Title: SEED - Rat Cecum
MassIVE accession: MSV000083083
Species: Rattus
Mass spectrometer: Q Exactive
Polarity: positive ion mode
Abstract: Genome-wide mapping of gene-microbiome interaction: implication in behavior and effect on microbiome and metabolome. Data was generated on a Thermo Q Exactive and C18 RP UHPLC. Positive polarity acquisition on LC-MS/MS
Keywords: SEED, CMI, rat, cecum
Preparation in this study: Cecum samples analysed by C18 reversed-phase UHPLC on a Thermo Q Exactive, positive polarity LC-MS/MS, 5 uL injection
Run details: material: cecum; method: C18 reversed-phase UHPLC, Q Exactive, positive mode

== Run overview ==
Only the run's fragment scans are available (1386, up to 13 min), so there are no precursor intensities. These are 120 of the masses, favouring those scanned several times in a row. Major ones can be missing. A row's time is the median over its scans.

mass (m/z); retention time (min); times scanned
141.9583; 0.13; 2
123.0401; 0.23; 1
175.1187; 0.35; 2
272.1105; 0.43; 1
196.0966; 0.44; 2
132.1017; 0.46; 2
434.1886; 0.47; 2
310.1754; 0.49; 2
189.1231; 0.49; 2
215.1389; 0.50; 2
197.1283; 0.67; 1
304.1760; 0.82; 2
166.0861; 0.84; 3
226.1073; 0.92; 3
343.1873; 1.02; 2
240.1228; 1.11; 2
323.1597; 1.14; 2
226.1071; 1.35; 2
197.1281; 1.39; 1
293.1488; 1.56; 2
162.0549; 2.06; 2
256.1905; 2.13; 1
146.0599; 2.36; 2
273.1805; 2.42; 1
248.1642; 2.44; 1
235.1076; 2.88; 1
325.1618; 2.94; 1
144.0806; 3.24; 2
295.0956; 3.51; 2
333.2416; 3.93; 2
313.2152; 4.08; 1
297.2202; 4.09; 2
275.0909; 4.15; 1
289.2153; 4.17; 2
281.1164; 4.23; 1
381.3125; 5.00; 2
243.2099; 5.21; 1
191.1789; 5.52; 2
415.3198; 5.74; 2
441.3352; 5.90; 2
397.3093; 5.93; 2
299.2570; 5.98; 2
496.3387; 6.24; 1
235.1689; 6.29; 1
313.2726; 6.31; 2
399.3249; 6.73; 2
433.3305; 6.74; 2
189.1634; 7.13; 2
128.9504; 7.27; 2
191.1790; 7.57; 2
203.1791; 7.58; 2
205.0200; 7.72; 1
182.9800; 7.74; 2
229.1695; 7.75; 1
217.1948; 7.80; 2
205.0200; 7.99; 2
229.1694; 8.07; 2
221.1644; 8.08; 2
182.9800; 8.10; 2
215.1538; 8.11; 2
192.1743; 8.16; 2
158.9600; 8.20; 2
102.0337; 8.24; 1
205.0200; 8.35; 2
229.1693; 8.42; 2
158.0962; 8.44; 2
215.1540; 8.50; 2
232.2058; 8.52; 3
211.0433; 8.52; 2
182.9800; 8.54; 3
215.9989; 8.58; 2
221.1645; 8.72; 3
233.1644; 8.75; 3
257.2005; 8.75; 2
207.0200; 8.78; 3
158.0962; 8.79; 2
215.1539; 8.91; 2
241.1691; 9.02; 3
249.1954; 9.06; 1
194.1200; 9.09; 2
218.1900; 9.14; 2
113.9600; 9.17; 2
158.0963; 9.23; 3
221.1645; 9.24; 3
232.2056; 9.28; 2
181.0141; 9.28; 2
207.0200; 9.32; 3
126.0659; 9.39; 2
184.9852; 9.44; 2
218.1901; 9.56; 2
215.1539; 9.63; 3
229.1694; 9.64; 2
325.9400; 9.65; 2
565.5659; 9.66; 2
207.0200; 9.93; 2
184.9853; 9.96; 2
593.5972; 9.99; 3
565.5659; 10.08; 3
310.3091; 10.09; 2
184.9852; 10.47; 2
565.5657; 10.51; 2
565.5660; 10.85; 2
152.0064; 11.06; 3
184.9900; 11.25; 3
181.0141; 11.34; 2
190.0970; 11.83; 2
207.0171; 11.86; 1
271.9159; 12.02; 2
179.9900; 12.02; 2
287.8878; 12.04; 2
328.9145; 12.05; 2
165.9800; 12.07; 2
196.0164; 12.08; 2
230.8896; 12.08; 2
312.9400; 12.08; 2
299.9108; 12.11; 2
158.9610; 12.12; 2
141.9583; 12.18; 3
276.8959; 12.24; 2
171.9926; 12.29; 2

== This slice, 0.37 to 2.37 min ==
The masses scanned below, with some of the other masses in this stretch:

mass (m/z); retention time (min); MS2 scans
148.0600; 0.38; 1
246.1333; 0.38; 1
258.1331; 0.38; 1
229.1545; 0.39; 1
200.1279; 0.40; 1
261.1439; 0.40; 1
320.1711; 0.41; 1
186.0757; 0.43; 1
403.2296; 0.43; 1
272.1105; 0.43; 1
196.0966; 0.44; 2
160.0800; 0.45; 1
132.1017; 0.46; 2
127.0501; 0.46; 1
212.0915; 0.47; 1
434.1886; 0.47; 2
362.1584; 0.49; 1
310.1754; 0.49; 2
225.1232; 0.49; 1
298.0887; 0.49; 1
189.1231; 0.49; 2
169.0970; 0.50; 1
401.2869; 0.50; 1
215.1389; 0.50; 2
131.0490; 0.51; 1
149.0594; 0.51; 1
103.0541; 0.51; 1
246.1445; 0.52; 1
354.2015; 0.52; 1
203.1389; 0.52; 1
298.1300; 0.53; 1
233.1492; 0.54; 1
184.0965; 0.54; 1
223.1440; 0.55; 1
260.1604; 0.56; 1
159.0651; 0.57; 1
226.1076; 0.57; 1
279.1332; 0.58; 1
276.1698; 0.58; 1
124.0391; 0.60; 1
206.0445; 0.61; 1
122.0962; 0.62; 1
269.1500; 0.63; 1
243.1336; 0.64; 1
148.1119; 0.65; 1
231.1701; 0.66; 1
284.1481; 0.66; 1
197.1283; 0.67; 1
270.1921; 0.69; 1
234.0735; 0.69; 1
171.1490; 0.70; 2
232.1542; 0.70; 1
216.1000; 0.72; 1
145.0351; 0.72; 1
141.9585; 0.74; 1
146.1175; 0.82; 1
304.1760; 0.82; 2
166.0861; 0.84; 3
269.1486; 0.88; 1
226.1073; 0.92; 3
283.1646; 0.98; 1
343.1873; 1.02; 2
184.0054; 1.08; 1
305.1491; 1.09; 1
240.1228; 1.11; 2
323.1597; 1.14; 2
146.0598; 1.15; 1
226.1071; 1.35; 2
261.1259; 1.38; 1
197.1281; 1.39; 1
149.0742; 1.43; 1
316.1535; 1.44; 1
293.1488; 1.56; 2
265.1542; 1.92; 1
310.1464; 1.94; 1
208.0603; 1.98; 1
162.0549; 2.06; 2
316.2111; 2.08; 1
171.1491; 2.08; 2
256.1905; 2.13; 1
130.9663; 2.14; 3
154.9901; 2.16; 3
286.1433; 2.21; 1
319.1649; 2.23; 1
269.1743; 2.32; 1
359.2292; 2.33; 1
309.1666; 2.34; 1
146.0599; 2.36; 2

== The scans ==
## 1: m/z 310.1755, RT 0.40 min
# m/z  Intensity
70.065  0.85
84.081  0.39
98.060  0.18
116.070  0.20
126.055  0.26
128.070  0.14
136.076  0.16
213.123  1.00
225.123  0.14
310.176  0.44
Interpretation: Likely Pro-Pro-Pro, O=C(O)C1CCCN1C(=O)C1CCCN1C(=O)C1CCCN1 or a close isomer (C15H23N3O4, [M+H]+). Class: Polypeptides.
Assigned peaks:
m/z 310.176 C15H24N3O4+ precursor
m/z 225.123 C11H17N2O3+ (loss of C4H7NO)
m/z 213.123 C10H17N2O3+ (loss of C5H7NO)
m/z 136.076 C8H10NO+ (loss of C7H14N2O3)
m/z 128.070 C6H10NO2+ (loss of C9H14N2O2)
m/z 126.055 C6H8NO2+ (loss of C9H16N2O2)
m/z 116.070 C5H10NO2+ (loss of C10H14N2O2)
m/z 98.060 C5H8NO+
m/z 84.081 C5H10N+
m/z 70.065 C4H8N+

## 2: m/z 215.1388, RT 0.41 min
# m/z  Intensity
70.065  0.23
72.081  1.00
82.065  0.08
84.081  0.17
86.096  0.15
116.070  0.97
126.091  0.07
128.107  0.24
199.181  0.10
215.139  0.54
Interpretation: Tentative: Valylproline (C10H18N2O3, [M+H]+), CC(C)C(N)C(=O)N1CCCC1C(=O)O, or a close isomer.
Assigned peaks:
m/z 215.139 C10H19N2O3+ precursor
m/z 116.070 C5H10NO2+ (loss of C5H9NO)
m/z 86.096 C5H12N+ (loss of C5H7NO3)
m/z 84.081 C5H10N+ (loss of C5H9NO3)
m/z 72.081 C4H10N+ (loss of C6H9NO3)
m/z 70.065 C4H8N+ (loss of C6H11NO3)

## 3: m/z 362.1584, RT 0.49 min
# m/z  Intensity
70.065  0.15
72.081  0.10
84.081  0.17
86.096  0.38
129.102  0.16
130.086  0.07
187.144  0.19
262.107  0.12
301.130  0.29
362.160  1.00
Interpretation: Fragments with one fitting formula: 130.086 C6H12NO2+, 129.102 C6H13N2O+, 86.096 C5H12N+, 84.081 C5H10N+, 72.081 C4H10N+, 70.065 C4H8N+. No confident formula. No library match.

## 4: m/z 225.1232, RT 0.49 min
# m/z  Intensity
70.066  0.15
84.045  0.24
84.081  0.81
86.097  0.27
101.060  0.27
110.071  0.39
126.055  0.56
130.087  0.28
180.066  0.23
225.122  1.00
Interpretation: C11H17N2O3+; most likely C11H16N2O3 as [M+H]+. No structure assigned.
Ranked candidates for C11H16N2O3 [M+H]+:
NC(CCCCN=Cc1ccco1)C(=O)O (in silico) 0.17
6-amino-2-(2-methylidene-5-oxopyrrol-1-yl)hexanoic acid, C=C1C=CC(=O)N1C(CCCCN)C(=O)O 0.04
something else 0.79
Assigned peaks:
m/z 225.122 C11H17N2O3+ precursor
m/z 180.066 C9H10NO3+ (loss of C2H7N)
m/z 130.087 C6H12NO2+ (loss of C5H5NO)
m/z 126.055 C6H8NO2+ (loss of C5H9NO)
m/z 101.060 C5H9O2+ (loss of C6H8N2O)
m/z 86.097 C5H12N+ (loss of C6H5NO3)
m/z 84.081 C5H10N+ (loss of C6H7NO3)
m/z 84.045 C4H6NO+ (loss of C7H11NO2)
m/z 70.066 C4H8N+ (loss of C7H9NO3)

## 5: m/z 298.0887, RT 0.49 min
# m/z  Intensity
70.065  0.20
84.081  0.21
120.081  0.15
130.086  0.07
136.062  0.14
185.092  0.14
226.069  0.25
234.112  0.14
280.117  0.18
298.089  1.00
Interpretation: C11H17NNaO7+; most likely C11H17NO7 as [M+Na]+. No structure assigned. This scan alone may not settle the call.
Ranked candidates for C11H17NO7 [M+Na]+:
CC(O)=NC1C2OCC(O2)C(O)C1OC(C)C(=O)O 0.43
CC(=O)NC1C2COC(O2)C(O)C1OC(C)C(=O)O 0.04
something else 0.53
Assigned peaks:
m/z 298.089 C11H17NNaO7+ precursor
m/z 226.069 C8H13NNaO5+ (loss of C3H4O2)
m/z 130.086 C6H12NO2+ (loss of C5H5NaO5)
m/z 120.081 C8H10N+ (loss of C3H7NaO7)
m/z 84.081 C5H10N+
m/z 70.065 C4H8N+

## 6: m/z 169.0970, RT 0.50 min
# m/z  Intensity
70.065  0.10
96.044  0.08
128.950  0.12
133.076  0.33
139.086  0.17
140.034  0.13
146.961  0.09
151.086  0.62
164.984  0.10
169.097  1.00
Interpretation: Ion formula C8H13N2O2+; adduct and structure open.
Assigned peaks:
m/z 169.097 C8H13N2O2+ precursor
m/z 151.086 C8H11N2O+ (loss of H2O)
m/z 139.086 C7H11N2O+ (loss of CH2O)
m/z 133.076 C8H9N2+ (loss of 2 H2O)
m/z 96.044 C5H6NO+ (loss of C3H7NO)
m/z 70.065 C4H8N+ (loss of C4H5NO2)

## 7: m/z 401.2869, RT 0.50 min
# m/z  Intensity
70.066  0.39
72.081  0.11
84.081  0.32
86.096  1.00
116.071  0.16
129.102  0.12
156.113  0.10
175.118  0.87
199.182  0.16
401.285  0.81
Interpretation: Tentative: leucylisoleucylarginine (C18H36N6O4, [M+H]+), CCC(C)C(NC(=O)C(N)CC(C)C)C(=O)NC(CCCN=C(N)N)C(=O)O, or a close isomer. Alternative with the same formula: leucylleucylarginine (CC(C)CC(N)C(=O)NC(CC(C)C)C(=O)NC(CCCN=C(N)N)C(=O)O).
Assigned peaks:
m/z 401.285 C18H37N6O4+ precursor
m/z 175.118 C6H15N4O2+
m/z 156.113 C7H14N3O+
m/z 129.102 C6H13N2O+
m/z 116.071 C5H10NO2+
m/z 86.096 C5H12N+
m/z 84.081 C5H10N+
m/z 72.081 C4H10N+
m/z 70.066 C4H8N+

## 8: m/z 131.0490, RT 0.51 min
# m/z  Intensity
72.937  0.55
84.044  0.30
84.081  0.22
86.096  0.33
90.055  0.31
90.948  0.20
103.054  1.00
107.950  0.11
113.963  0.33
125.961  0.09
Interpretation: Mass differences fit CO to 103.054. Fragments with one fitting formula: 103.054 C8H7+, 84.081 C5H10N+. No confident formula. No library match.

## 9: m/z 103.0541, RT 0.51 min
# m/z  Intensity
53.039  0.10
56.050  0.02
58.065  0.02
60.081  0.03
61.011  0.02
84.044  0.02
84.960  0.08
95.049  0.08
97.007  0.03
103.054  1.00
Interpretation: Ion formula C8H7+; adduct and structure open. This scan alone may not settle the call.

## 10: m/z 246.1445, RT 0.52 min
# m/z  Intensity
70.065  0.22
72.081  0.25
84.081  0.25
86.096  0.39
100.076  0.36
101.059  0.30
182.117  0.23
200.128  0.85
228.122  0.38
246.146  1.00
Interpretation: Ion formula C10H20N3O4+; adduct and structure open.
Assigned peaks:
m/z 246.146 C10H20N3O4+ precursor
m/z 101.059 C5H9O2+ (loss of C5H11N3O2)
m/z 100.076 C5H10NO+ (loss of C5H10N2O3)
m/z 86.096 C5H12N+ (loss of C5H8N2O4)
m/z 84.081 C5H10N+ (loss of C5H10N2O4)
m/z 72.081 C4H10N+ (loss of C6H10N2O4)
m/z 70.065 C4H8N+ (loss of C6H12N2O4)

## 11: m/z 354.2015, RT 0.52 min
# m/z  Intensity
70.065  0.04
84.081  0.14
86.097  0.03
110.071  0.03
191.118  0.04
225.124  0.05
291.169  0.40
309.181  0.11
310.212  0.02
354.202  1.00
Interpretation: Ion formula probably C17H28N3O5+.
Assigned peaks:
m/z 354.202 C17H28N3O5+ precursor
m/z 310.212 C16H28N3O3+ (loss of CO2)
m/z 309.181 C16H25N2O4+ (loss of CH3NO)
m/z 291.169 C16H23N2O3+ (loss of CH5NO2)
m/z 225.124 C11H17N2O3+ (loss of C6H11NO2)
m/z 191.118 C11H15N2O+ (loss of C6H13NO4)
m/z 110.071 C5H8N3+
m/z 86.097 C5H12N+
m/z 84.081 C5H10N+
m/z 70.065 C4H8N+

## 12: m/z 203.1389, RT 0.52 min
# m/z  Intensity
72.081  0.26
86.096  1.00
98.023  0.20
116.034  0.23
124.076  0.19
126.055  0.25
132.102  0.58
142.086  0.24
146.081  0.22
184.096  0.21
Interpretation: C9H19N2O3+; most likely C9H18N2O3 as [M+H]+. No structure assigned.
Ranked candidates for C9H18N2O3 [M+H]+:
Ala-Leu, CC(C)CC(NC(=O)C(C)N)C(=O)O 0.20
Ala-Ile, CCC(C)C(NC(=O)C(C)N)C(=O)O 0.05
2-(3-aminopropanoylamino)-3-methylpentanoic acid, CCC(C)C(NC(=O)CCN)C(=O)O 0.05
something else 0.70
Assigned peaks:
m/z 146.081 C6H12NO3+ (loss of C3H7N)
m/z 142.086 C7H12NO2+ (loss of C2H7NO)
m/z 132.102 C6H14NO2+ (loss of C3H5NO)
m/z 126.055 C6H8NO2+
m/z 124.076 C7H10NO+
m/z 116.034 C4H6NO3+ (loss of C5H13N)
m/z 98.023 C4H4NO2+
m/z 86.096 C5H12N+ (loss of C4H7NO3)
m/z 72.081 C4H10N+ (loss of C5H9NO3)

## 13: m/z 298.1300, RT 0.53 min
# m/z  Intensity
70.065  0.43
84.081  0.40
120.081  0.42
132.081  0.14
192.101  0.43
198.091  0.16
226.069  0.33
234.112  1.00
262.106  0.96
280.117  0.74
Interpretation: Fragments with one fitting formula: 132.081 C9H10N+, 120.081 C8H10N+, 84.081 C5H10N+, 70.065 C4H8N+. No confident formula. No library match.

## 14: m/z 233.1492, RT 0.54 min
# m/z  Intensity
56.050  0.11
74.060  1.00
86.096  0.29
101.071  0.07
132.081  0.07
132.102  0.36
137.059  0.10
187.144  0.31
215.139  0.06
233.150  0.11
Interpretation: C10H21N2O4+; most likely C10H20N2O4 as [M+H]+. No structure assigned.
Assigned peaks:
m/z 233.150 C10H21N2O4+ precursor
m/z 215.139 C10H19N2O3+ (loss of H2O)
m/z 187.144 C9H19N2O2+ (loss of CH2O2)
m/z 137.059 C8H9O2+
m/z 132.102 C6H14NO2+ (loss of C4H7NO2)
m/z 132.081 C9H10N+
m/z 101.071 C4H9N2O+ (loss of C6H12O3)
m/z 86.096 C5H12N+ (loss of C5H9NO4)
m/z 74.060 C3H8NO+ (loss of C7H13NO3)
m/z 56.050 C3H6N+ (loss of C7H15NO4)

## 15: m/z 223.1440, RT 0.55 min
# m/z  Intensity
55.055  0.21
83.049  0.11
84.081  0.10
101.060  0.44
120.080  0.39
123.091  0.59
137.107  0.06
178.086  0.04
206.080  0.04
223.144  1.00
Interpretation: Ion formula probably C12H19N2O2+.
Assigned peaks:
m/z 223.144 C12H19N2O2+ precursor
m/z 178.086 C10H12NO2+ (loss of C2H7N)
m/z 137.107 C8H13N2+ (loss of C4H6O2)
m/z 123.091 C7H11N2+ (loss of C5H8O2)
m/z 120.080 C8H10N+ (loss of C4H9NO2)
m/z 101.060 C5H9O2+ (loss of C7H10N2)
m/z 84.081 C5H10N+ (loss of C7H9NO2)
m/z 83.049 C5H7O+ (loss of C7H12N2O)
m/z 55.055 C4H7+ (loss of C8H12N2O2)

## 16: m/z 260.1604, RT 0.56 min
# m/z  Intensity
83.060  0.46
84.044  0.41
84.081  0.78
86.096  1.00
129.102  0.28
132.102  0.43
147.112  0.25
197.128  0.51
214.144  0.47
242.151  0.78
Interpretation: C11H22N3O4+; most likely C11H21N3O4 as [M+H]+. No structure assigned.
Assigned peaks:
m/z 197.128 C10H17N2O2+ (loss of CH5NO2)
m/z 147.112 C6H15N2O2+ (loss of C5H7NO2)
m/z 132.102 C6H14NO2+ (loss of C5H8N2O2)
m/z 129.102 C6H13N2O+ (loss of C5H9NO3)
m/z 86.096 C5H12N+ (loss of C6H10N2O4)
m/z 84.081 C5H10N+ (loss of C6H12N2O4)
m/z 84.044 C4H6NO+ (loss of C7H16N2O3)
m/z 83.060 C4H7N2+ (loss of C7H15NO4)

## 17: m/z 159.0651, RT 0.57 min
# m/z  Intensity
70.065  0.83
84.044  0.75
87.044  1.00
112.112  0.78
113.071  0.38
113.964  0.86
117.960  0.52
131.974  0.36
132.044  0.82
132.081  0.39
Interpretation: Fragments with one fitting formula: 113.071 C5H9N2O+, 87.044 C4H7O2+, 84.044 C4H6NO+. No confident formula. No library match.

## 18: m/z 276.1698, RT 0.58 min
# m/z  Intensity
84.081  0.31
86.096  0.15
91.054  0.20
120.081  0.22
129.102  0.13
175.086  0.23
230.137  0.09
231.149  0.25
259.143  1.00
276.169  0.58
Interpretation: Ion formula C15H22N3O2+; adduct and structure open.
Ranked candidates for C15H21N3O2 [M+H]+:
3-(4-aminobutyl)-6-benzylpiperazine-2,5-dione, NCCCCC1NC(=O)C(Cc2ccccc2)NC1=O 0.41
something else 0.59
Assigned peaks:
m/z 276.169 C15H22N3O2+ precursor
m/z 259.143 C15H19N2O2+ (loss of NH3)
m/z 231.149 C14H19N2O+ (loss of CH3NO)
m/z 175.086 C10H11N2O+ (loss of C5H11NO)
m/z 129.102 C6H13N2O+ (loss of C9H9NO)
m/z 120.081 C8H10N+ (loss of C7H12N2O2)
m/z 91.054 C7H7+ (loss of C8H15N3O2)
m/z 86.096 C5H12N+ (loss of C10H10N2O2)
m/z 84.081 C5H10N+ (loss of C10H12N2O2)

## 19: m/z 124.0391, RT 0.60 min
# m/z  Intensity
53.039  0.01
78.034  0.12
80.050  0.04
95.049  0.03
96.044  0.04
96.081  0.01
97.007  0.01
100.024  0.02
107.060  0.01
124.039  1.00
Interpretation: Likely nicotinic acid, O=C(O)c1cccnc1 (C6H5NO2, [M+H]+).
Ranked candidates for C6H5NO2 [M+H]+:
nicotinic acid, O=C(O)c1cccnc1 0.84
something else 0.16
Assigned peaks:
m/z 124.039 C6H6NO2+ precursor
m/z 96.044 C5H6NO+ (loss of CO)
m/z 80.050 C5H6N+ (loss of CO2)
m/z 78.034 C5H4N+ (loss of CH2O2)
m/z 53.039 C4H5+ (loss of C2HNO2)

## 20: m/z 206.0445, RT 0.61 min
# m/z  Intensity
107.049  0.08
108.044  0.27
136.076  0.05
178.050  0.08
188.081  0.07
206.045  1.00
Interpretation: Ion formula probably C10H8NO4+.
Ranked candidates for C10H7NO4 [M+H]+:
3,6-dihydro-2H-[1,4]dioxino[2,3-f]indole-7,8-dione, O=C1Nc2cc3c(cc2C1=O)OCCO3 0.09
8-ethenyl-5-methyl-[1,4]dioxino[2,3-c]pyridine-2,3-dione, C=Cc1cnc(C)c2oc(=O)c(=O)oc12 0.04
8-hydroxy-4-methyl-1H-quinoline-2,5,6-trione, Cc1cc(=O)[nH]c2c1C(=O)C(=O)C=C2O 0.04
(8-hydroxy-4-oxo-1H-quinolin-2-yl) formate, O=COc1cc(=O)c2cccc(O)c2[nH]1 0.04
something else 0.79
Assigned peaks:
m/z 206.045 C10H8NO4+ precursor
m/z 178.050 C9H8NO3+ (loss of CO)
m/z 108.044 C6H6NO+ (loss of C4H2O3)
m/z 107.049 C7H7O+ (loss of C3HNO3)

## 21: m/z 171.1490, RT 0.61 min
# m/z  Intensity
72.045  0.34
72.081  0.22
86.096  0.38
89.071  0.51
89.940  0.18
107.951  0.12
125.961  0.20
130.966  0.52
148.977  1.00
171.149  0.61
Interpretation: Ion formula probably C9H19N2O+.

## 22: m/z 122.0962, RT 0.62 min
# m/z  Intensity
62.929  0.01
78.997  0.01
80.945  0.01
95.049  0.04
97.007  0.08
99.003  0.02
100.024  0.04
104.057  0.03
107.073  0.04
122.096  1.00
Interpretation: Ion formula probably C8H12N+. Possibly formed in the source.

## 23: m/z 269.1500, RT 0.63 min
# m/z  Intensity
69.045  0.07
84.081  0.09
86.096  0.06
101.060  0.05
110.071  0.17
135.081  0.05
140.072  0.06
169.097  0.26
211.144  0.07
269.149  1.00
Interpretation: Ion formula probably C13H21N2O4+. This scan alone may not settle the call.
Assigned peaks:
m/z 269.149 C13H21N2O4+ precursor
m/z 211.144 C11H19N2O2+ (loss of C2H2O2)
m/z 169.097 C8H13N2O2+ (loss of C5H8O2)
m/z 135.081 C9H11O+ (loss of C4H10N2O3)
m/z 101.060 C5H9O2+ (loss of C8H12N2O2)
m/z 86.096 C5H12N+ (loss of C8H9NO4)
m/z 84.081 C5H10N+ (loss of C8H11NO4)
m/z 69.045 C3H5N2+

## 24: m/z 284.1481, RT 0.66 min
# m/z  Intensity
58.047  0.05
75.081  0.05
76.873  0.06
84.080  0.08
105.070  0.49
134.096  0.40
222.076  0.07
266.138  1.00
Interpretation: C14H22NO5+; most likely C14H21NO5 as [M+H]+. No structure assigned.
Ranked candidates for C14H21NO5 [M+H]+:
3,4,5,6-tetrahydroxy-2-(2-phenylethylamino)hexanal, O=CC(NCCc1ccccc1)C(O)C(O)C(O)CO 0.14
OCC1OC(O)(CNCCc2ccccc2)C(O)C1O (in silico) 0.05
OC1COC(O)(CNCCc2ccccc2)C(O)C1O (in silico) 0.05
OCC1(O)OC(CNCCc2ccccc2)C(O)C1O 0.03
something else 0.73
Assigned peaks:
m/z 266.138 C14H20NO4+ (loss of H2O)
m/z 222.076 C11H12NO4+
m/z 134.096 C9H12N+ (loss of C5H10O5)
m/z 105.070 C8H9+ (loss of C6H13NO5)
m/z 84.080 C5H10N+
m/z 75.081 C4H11O+

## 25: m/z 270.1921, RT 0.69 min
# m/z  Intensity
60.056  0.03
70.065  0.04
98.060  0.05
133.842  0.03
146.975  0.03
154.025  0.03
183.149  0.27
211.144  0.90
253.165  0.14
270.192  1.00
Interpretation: C12H24N5O2+; most likely C12H23N5O2 as [M+H]+. No structure assigned.
Ranked candidates for C12H23N5O2 [M+H]+:
cyclo(L-Leu-Arg), CC(C)CC1NC(=O)C(CCCNC(=N)N)NC1=O 0.44
CCC(C)C1NC(=O)C(CCCNC(=N)N)NC1=O (in silico) 0.07
something else 0.49
Assigned peaks:
m/z 270.192 C12H24N5O2+ precursor
m/z 253.165 C12H21N4O2+ (loss of NH3)
m/z 211.144 C11H19N2O2+ (loss of CH5N3)
m/z 183.149 C10H19N2O+ (loss of C2H5N3O)
m/z 98.060 C5H8NO+ (loss of C7H16N4O)
m/z 70.065 C4H8N+

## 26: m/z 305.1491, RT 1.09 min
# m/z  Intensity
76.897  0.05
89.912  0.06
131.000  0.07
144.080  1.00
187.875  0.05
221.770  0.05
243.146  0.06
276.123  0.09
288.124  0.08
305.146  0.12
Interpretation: Ion formula C16H21N2O4+; adduct and structure open.
Ranked candidates:
NCCc1cn(C2OC(CO)C(O)C(O)C2O)c2ccccc12 as [M+H-H2O]+ 0.21
OCC1OC(n2c3c(c4ccccc42)CCNC3)C(O)C1O as [M+H]+ (in silico) 0.09
something else 0.70
Assigned peaks:
m/z 305.146 C16H21N2O4+ precursor
m/z 288.124 C16H18NO4+ (loss of NH3)
m/z 276.123 C15H18NO4+ (loss of CH3N)
m/z 144.080 C10H10N+ (loss of C6H11NO4)

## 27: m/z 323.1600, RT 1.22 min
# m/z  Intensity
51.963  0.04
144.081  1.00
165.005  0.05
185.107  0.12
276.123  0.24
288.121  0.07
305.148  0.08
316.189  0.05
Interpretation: C16H23N2O5+; most likely C16H22N2O5 as [M+H]+. No structure assigned.
Ranked candidates for C16H22N2O5 [M+H]+:
OCC1OC(O)C(NCCc2c[nH]c3ccccc23)C(O)C1O (in silico) 0.07
NCCc1cn(C2OC(CO)C(O)C(O)C2O)c2ccccc12 0.06
OCC1OC(NCCc2c[nH]c3ccccc23)C(O)C(O)C1O (in silico) 0.03
something else 0.84
Assigned peaks:
m/z 276.123 C15H18NO4+ (loss of CH5NO)
m/z 185.107 C12H13N2+ (loss of C4H10O5)
m/z 144.081 C10H10N+ (loss of C6H13NO5)

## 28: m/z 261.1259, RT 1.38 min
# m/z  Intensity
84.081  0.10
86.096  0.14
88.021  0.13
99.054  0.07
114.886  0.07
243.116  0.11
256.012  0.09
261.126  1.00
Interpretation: C11H21N2O3S+; most likely C11H20N2O3S as [M+H]+. No structure assigned.
Ranked candidates for C11H20N2O3S [M+H]+:
CC1(C)CN(C(=O)C2CSCN2)CC(CO)O1 0.09
COC(=O)C(CC(C)C)NC(=O)C1CSCN1 0.03
something else 0.88
Assigned peaks:
m/z 261.126 C11H21N2O3S+ precursor
m/z 243.116 C11H19N2O2S+ (loss of H2O)
m/z 99.054 C4H7N2O+ (loss of C7H14O2S)
m/z 88.021 C3H6NS+ (loss of C8H15NO3)
m/z 86.096 C5H12N+ (loss of C6H9NO3S)
m/z 84.081 C5H10N+ (loss of C6H11NO3S)

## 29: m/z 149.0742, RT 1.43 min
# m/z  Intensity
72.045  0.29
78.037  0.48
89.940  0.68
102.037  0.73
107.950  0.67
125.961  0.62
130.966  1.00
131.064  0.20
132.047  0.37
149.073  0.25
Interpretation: Ion formula probably C5H13N2OS+. This spectrum alone may not be enough to confirm it.

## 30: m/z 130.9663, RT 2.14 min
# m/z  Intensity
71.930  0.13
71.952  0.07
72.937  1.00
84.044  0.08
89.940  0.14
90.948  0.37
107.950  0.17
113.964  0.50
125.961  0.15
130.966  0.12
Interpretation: Reads as inorganic or metal-containing ion.

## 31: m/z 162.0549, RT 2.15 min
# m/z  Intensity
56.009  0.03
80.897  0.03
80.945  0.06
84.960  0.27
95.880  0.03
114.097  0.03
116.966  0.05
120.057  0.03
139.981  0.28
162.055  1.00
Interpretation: Ion formula C9H8NO2+; adduct and structure open. This scan alone may not settle the call.

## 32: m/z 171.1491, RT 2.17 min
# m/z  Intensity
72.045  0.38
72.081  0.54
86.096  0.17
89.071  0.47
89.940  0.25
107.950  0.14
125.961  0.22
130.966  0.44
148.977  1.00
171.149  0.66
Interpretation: Ion formula probably C9H19N2O+.

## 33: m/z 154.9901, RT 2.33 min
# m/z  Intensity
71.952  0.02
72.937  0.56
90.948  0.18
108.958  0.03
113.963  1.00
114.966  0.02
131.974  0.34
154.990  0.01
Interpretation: Reads as inorganic or metal-containing ion.

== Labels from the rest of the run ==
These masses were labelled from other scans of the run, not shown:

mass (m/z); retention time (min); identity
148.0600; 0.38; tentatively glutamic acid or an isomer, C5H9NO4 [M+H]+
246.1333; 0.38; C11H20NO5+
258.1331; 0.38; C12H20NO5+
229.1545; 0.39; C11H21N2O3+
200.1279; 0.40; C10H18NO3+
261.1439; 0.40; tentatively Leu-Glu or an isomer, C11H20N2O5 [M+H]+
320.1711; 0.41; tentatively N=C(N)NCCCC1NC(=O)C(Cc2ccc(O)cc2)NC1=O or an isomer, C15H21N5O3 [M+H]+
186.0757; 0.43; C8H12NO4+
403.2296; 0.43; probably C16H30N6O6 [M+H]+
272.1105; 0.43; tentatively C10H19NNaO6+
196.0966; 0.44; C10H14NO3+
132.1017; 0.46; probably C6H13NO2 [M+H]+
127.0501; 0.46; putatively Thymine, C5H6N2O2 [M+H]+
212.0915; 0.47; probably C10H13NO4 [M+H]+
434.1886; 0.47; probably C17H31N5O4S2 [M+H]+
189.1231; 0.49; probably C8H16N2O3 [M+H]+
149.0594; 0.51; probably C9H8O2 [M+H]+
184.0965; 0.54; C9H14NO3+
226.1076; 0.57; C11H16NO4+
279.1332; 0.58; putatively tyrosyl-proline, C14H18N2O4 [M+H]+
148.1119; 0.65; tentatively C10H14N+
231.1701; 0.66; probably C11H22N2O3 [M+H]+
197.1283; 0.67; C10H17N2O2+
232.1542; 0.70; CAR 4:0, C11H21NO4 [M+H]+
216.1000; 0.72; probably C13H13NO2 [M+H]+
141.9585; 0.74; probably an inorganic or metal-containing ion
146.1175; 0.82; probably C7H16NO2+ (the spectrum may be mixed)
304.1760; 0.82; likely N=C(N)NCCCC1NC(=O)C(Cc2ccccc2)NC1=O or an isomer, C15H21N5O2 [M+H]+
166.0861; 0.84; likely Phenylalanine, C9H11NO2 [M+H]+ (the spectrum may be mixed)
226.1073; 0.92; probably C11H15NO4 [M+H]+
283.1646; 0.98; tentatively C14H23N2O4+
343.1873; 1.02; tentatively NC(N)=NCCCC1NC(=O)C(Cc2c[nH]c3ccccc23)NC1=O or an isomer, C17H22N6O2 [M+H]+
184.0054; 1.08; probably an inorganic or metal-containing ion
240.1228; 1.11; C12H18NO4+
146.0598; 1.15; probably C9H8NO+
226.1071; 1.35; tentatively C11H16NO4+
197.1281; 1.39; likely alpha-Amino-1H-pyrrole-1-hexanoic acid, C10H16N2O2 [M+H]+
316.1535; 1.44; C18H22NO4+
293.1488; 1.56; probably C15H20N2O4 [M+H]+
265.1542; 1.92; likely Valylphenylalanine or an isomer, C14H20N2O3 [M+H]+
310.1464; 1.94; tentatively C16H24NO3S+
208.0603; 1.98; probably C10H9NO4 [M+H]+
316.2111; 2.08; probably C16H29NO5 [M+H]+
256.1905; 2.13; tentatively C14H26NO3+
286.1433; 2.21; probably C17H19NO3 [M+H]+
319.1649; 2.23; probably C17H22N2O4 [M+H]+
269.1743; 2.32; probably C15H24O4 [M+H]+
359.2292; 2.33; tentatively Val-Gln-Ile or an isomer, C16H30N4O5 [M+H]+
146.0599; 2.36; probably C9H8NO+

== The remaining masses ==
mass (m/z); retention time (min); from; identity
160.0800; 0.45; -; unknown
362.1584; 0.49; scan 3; unknown
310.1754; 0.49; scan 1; likely Pro-Pro-Pro or an isomer, C15H23N3O4 [M+H]+
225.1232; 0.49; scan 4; probably C11H16N2O3 [M+H]+
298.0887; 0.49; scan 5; probably C11H17NO7 [M+Na]+
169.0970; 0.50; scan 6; C8H13N2O2+
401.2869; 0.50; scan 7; tentatively leucylisoleucylarginine or an isomer, C18H36N6O4 [M+H]+
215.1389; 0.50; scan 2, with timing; tentatively Valylproline or an isomer, C10H18N2O3 [M+H]+, though it may just be [M+H-H2O]+ of the molecule that gives 233.1492 (C10H20N2O4)
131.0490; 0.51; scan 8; unknown
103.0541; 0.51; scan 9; probably C8H7+
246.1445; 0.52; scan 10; C10H20N3O4+
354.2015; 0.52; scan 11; tentatively C17H28N3O5+
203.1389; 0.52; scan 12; probably C9H18N2O3 [M+H]+
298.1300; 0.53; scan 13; unknown
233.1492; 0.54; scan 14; probably C10H20N2O4 [M+H]+
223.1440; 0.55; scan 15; tentatively C12H19N2O2+
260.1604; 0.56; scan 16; probably C11H21N3O4 [M+H]+
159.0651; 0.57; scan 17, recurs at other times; unknown (perhaps background, or a peak's tail)
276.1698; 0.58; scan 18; C15H22N3O2+
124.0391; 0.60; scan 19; likely nicotinic acid, C6H5NO2 [M+H]+
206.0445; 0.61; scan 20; tentatively C10H8NO4+
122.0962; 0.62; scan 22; tentatively C8H12N+
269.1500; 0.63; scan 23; tentatively C13H21N2O4+
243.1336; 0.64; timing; probably [M+H-NH3]+ of the molecule that gives 260.1604 (C11H21N3O4)
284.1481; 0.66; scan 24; probably C14H21NO5 [M+H]+
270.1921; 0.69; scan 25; probably C12H23N5O2 [M+H]+
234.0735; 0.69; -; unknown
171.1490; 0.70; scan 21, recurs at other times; tentatively C9H19N2O+ (perhaps background, or a peak's tail)
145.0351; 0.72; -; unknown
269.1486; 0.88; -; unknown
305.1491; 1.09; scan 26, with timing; probably [M+H-H2O]+ of the molecule that gives 323.1597 (C16H22N2O5)
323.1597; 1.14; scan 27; probably C16H22N2O5 [M+H]+
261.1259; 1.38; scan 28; probably C11H20N2O3S [M+H]+
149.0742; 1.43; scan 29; tentatively C5H13N2OS+
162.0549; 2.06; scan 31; probably C9H8NO2+
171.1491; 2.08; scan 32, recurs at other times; tentatively C9H19N2O+ (perhaps background, or a peak's tail)
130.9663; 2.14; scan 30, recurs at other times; probably an inorganic or metal-containing ion (perhaps background, or a peak's tail)
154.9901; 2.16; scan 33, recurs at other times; probably an inorganic or metal-containing ion (perhaps background, or a peak's tail)
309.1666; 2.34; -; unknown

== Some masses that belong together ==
- At 0.56 min, 2 masses probably come from one molecule, C11H21N3O4: 260.1604 [M+H]+ and 243.1336 [M+H-NH3]+.
- At 1.14 min, 2 masses probably come from one molecule, C16H22N2O5: 323.1597 [M+H]+ and 305.1491 [M+H-H2O]+.